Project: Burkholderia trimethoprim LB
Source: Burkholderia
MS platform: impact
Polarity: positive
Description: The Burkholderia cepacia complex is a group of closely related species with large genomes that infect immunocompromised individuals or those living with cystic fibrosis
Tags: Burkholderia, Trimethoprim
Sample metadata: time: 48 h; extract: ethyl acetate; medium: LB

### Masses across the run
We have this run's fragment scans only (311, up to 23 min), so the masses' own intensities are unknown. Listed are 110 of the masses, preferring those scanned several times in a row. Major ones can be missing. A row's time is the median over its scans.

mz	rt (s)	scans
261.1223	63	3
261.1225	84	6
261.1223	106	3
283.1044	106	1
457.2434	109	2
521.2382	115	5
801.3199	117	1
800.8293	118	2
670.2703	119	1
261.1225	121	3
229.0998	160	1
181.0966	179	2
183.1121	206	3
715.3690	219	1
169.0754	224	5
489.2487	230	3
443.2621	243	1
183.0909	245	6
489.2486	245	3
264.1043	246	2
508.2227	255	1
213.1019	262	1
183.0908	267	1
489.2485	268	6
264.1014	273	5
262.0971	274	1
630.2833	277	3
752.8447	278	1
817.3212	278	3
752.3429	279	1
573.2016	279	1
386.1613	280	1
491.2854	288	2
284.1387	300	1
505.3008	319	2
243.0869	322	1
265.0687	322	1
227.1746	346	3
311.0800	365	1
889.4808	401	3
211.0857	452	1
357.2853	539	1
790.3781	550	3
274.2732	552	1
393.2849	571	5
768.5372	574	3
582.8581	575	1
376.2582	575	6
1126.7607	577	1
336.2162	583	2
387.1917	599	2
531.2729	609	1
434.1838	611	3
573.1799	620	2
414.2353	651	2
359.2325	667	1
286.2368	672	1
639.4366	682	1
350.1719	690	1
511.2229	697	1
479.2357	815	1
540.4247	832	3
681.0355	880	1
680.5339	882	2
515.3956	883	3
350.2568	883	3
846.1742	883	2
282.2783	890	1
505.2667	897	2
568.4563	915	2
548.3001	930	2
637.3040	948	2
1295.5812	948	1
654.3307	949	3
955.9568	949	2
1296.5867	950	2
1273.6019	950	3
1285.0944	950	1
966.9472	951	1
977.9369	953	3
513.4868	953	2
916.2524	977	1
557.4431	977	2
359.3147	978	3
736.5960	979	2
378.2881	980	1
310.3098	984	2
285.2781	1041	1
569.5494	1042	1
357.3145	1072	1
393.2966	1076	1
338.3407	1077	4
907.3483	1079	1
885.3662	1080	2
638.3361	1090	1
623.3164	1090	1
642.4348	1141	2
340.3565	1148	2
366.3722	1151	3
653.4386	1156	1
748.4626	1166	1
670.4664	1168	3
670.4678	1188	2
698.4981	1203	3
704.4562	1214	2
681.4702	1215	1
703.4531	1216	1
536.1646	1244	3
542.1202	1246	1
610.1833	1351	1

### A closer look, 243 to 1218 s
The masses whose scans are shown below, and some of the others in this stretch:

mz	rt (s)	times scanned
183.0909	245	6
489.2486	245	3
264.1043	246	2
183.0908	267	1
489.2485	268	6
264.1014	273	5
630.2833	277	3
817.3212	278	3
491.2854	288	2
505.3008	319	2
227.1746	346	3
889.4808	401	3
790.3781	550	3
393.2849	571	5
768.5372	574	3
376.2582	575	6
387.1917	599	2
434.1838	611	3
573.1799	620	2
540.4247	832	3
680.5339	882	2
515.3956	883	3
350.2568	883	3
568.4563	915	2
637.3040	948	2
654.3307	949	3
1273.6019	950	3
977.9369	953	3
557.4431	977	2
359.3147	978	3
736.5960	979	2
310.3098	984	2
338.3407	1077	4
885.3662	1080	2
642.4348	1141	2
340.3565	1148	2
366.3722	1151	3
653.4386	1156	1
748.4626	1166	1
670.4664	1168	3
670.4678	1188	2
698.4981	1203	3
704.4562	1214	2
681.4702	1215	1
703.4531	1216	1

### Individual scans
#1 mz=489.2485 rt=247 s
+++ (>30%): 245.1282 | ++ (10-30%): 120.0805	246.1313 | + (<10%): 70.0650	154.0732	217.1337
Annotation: The ion is C28H33N4O4+. (p = 1.00). Class: Carboxylic acids and derivatives.
Assigned peaks:
245.1282 = C14H17N2O2+
120.0805 = C8H10N+
70.0650 = C4H8N+

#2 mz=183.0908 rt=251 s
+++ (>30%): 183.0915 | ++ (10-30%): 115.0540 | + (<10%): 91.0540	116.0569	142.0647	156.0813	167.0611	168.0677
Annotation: Best structure, with high confidence: Harman, Cc1nccc2c1[nH]c1ccccc12 (C12H10N2, [M+H]+). (p = 0.93). Class: Harmala alkaloids.
Ranked candidates for C12H10N2 [M+H]+:
93% Harman, Cc1nccc2c1[nH]c1ccccc12
7% not listed
Assigned peaks:
183.0915 = precursor
168.0677 = C11H8N2+•
156.0813 = C11H10N+
142.0647 = C10H8N+
115.0540 = C9H7+
91.0540 = C7H7+

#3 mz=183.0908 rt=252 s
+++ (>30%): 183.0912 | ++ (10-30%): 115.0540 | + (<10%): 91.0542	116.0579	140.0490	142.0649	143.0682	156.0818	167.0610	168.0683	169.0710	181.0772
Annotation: Best structure, with high confidence: Harman, Cc1nccc2c1[nH]c1ccccc12 (C12H10N2, [M+H]+). (p = 0.93). Class: Harmala alkaloids.
Ranked candidates for C12H10N2 [M+H]+:
93% Harman, Cc1nccc2c1[nH]c1ccccc12
7% not listed
Assigned peaks:
183.0912 = precursor
168.0683 = C11H8N2+•
167.0610 = C11H7N2+
142.0649 = C10H8N+
140.0490 = C10H6N+
115.0540 = C9H7+
91.0542 = C7H7+

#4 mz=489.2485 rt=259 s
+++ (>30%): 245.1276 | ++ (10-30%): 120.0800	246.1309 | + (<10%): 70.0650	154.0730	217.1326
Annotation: The ion is C28H33N4O4+. (p = 1.00).
Assigned peaks:
245.1276 = C14H17N2O2+
120.0800 = C8H10N+
70.0650 = C4H8N+

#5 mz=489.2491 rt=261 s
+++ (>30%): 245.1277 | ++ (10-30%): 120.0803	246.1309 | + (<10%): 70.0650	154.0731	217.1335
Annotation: The ion is C28H33N4O4+. (p = 1.00).
Assigned peaks:
245.1277 = C14H17N2O2+
217.1335 = C13H17N2O+
120.0803 = C8H10N+
70.0650 = C4H8N+

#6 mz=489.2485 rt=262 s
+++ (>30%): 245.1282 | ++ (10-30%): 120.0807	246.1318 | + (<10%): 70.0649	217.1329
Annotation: The ion is C28H33N4O4+. (p = 1.00). Class: Carboxylic acids and derivatives.
Assigned peaks:
245.1282 = C14H17N2O2+
120.0807 = C8H10N+
70.0649 = C4H8N+

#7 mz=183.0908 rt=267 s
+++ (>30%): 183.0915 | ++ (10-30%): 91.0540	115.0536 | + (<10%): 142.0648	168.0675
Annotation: The ion is C12H11N2+. (p = 1.00).
Assigned peaks:
183.0915 = precursor
168.0675 = C11H8N2+•
142.0648 = C10H8N+
115.0536 = C9H7+
91.0540 = C7H7+

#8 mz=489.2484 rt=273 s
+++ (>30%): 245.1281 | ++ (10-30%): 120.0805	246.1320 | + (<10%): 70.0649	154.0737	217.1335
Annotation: The ion is C28H33N4O4+. (p = 1.00). Class: Carboxylic acids and derivatives.
Assigned peaks:
245.1281 = C14H17N2O2+
217.1335 = C13H17N2O+
120.0805 = C8H10N+
70.0649 = C4H8N+

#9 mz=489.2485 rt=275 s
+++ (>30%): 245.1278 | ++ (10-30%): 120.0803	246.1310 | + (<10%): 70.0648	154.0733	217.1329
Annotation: The ion is C28H33N4O4+. (p = 1.00).
Assigned peaks:
245.1278 = C14H17N2O2+
120.0803 = C8H10N+
70.0648 = C4H8N+

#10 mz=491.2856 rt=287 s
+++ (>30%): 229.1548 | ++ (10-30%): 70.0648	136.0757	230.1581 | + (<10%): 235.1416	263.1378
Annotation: The ion is C25H39N4O6+. (p = 1.00). Class: Carboxylic acids and derivatives.
Assigned peaks:
263.1378 = C14H19N2O3+
229.1548 = C11H21N2O3+
136.0757 = C8H10NO+
70.0648 = C4H8N+

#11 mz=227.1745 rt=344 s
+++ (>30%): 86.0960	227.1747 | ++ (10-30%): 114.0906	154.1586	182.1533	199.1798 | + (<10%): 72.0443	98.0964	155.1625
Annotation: The ion is C12H23N2O2+. (p = 1.00). Class: Carboxylic acids and derivatives.
Assigned peaks:
227.1747 = precursor
199.1798 = C11H23N2O+
182.1533 = C11H20NO+
154.1586 = C10H20N+
114.0906 = C6H12NO+
98.0964 = C6H12N+
86.0960 = C5H12N+
72.0443 = C3H6NO+

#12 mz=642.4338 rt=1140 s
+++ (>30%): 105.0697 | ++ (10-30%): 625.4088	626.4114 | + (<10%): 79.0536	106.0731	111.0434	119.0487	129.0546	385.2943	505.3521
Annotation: Ion formula probably C38H60NO7+. (p = 0.63).
Ranked candidates for C38H56O7 [M+NH4]+:
16% CCCCCCCCCCCCCCCC(=O)OCC(O)C1OC(c2ccc(C)cc2)OC2COC(c3ccc(C)cc3)OC21 (in silico)
84% not listed
Assigned peaks:
625.4088 = C38H57O7+
505.3521 = C30H49O6+
129.0546 = C6H9O3+
111.0434 = C6H7O2+
105.0697 = C8H9+

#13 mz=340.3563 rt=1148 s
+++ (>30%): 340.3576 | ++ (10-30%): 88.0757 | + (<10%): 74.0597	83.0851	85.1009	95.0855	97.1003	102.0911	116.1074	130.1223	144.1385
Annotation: [M+H]+ of C22H45NO; a weak lead is Docosanamide, CCCCCCCCCCCCCCCCCCCCCC(N)=O or something close to it. (p = 0.67). Class: Fatty Acyls.
Assigned peaks:
340.3576 = precursor
144.1385 = C8H18NO+
130.1223 = C7H16NO+
116.1074 = C6H14NO+
102.0911 = C5H12NO+
97.1003 = C7H13+
95.0855 = C7H11+
88.0757 = C4H10NO+
85.1009 = C6H13+
83.0851 = C6H11+
74.0597 = C3H8NO+

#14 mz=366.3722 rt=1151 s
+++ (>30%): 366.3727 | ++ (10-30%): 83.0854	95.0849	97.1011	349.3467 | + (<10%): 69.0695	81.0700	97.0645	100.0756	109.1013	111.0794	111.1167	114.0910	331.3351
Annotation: Ion C24H48NO+, likely [M+H]+ of C24H47NO; structure open. (p = 0.94). Class: Fatty Acyls.
Assigned peaks:
366.3727 = precursor
349.3467 = C24H45O+
331.3351 = C24H43+
114.0910 = C6H12NO+
111.1167 = C8H15+
111.0794 = C7H11O+
109.1013 = C8H13+
100.0756 = C5H10NO+
97.1011 = C7H13+
97.0645 = C6H9O+
95.0849 = C7H11+
83.0854 = C6H11+
81.0700 = C6H9+
69.0695 = C5H9+

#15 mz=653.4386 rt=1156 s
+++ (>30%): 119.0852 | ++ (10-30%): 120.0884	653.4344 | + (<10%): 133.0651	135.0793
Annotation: Ion formula probably C40H61O7+. This ion alone may not settle the call. (p = 0.78).
Assigned peaks:
653.4344 = precursor
133.0651 = C9H9O+
119.0852 = C9H11+

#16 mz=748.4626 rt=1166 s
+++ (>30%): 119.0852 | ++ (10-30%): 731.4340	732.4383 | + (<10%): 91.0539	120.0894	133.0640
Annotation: Mass differences fit NH3 to 731.4340. By mass alone: 119.0852 C9H11+.

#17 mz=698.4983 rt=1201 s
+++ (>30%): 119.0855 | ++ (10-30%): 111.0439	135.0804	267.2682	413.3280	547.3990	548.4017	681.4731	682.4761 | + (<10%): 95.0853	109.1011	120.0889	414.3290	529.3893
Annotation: Ion formula probably C42H68NO7+. (p = 0.64).
Ranked candidates for C42H64O7 [M+NH4]+:
33% CCCCCCCCCCCCCCCCCC(=O)OCC(O)C1OC(c2ccc(C)c(C)c2)OC2COC(c3ccc(C)c(C)c3)OC21
67% not listed
Assigned peaks:
682.4761 = C42H66O7+•
681.4731 = C42H65O7+
547.3990 = C33H55O6+
529.3893 = C33H53O5+
413.3280 = C27H43NO2+•
267.2682 = C18H35O+
135.0804 = C9H11O+
119.0855 = C9H11+
111.0439 = C6H7O2+
109.1011 = C8H13+
95.0853 = C7H11+

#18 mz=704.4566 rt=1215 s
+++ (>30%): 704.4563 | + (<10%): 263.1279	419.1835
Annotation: Ion formula probably C42H64NaO7+. What was isolated is the M+1 isotope of that ion. (p = 0.78)

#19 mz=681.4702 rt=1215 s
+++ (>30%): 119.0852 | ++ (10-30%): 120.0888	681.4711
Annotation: Ion formula probably C42H65O7+. This ion alone may not settle the call. (p = 0.82).
Assigned peaks:
681.4711 = precursor
119.0852 = C9H11+

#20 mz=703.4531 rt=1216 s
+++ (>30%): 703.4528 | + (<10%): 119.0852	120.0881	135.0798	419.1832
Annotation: Ion formula probably C42H64NaO7+. (p = 0.84).
Ranked candidates for C42H64O7 [M+Na]+:
14% CCCCCCCCCCCCCCCCCC(=O)OCC(O)C1OC(c2ccc(C)c(C)c2)OC2COC(c3ccc(C)c(C)c3)OC21
86% not listed
Assigned peaks:
703.4528 = precursor
419.1832 = C24H28NaO5+
135.0798 = C9H11O+
119.0852 = C9H11+

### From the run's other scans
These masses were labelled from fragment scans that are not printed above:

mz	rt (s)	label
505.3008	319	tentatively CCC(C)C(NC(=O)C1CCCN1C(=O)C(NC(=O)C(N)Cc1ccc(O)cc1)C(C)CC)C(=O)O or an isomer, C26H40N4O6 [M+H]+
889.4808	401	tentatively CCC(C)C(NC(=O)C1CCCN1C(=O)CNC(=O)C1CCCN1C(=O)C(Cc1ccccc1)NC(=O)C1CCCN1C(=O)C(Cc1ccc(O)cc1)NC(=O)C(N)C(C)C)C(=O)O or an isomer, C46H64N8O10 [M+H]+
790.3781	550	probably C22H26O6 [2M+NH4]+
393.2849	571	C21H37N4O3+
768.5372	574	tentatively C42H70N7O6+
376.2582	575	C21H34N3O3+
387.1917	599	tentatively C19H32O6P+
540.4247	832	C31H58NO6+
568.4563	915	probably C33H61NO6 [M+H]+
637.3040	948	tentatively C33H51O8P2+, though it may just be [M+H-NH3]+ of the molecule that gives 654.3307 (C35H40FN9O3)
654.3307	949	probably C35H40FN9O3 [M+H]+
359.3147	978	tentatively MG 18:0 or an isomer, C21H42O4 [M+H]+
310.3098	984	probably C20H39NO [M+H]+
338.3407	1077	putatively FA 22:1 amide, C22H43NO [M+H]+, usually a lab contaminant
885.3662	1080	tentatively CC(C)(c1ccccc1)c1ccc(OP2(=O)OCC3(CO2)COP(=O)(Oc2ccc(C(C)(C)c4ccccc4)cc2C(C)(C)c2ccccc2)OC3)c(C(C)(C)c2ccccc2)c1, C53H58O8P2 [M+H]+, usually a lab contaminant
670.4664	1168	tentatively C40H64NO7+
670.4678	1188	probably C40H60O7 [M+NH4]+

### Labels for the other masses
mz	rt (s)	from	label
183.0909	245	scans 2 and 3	Harman, C12H10N2 [M+H]+
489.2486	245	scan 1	C28H33N4O4+
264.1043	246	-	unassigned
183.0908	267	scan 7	C12H11N2+
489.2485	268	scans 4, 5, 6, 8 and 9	C28H33N4O4+
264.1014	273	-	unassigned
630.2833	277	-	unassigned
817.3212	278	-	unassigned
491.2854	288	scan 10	C25H39N4O6+
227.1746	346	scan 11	C12H23N2O2+
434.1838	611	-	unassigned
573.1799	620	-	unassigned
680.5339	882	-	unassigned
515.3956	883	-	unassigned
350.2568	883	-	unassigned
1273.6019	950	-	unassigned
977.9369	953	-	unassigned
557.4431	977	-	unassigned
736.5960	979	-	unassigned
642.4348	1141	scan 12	tentatively C38H60NO7+
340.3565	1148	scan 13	tentatively Docosanamide or an isomer, C22H45NO [M+H]+, usually a lab contaminant
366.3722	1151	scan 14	probably C24H47NO [M+H]+
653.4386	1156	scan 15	tentatively C40H61O7+
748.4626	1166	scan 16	unassigned
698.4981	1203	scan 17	tentatively C42H68NO7+
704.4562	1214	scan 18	perhaps an isotope peak of C42H64NaO7+
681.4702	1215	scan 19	tentatively C42H65O7+
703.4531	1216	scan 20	tentatively C42H64NaO7+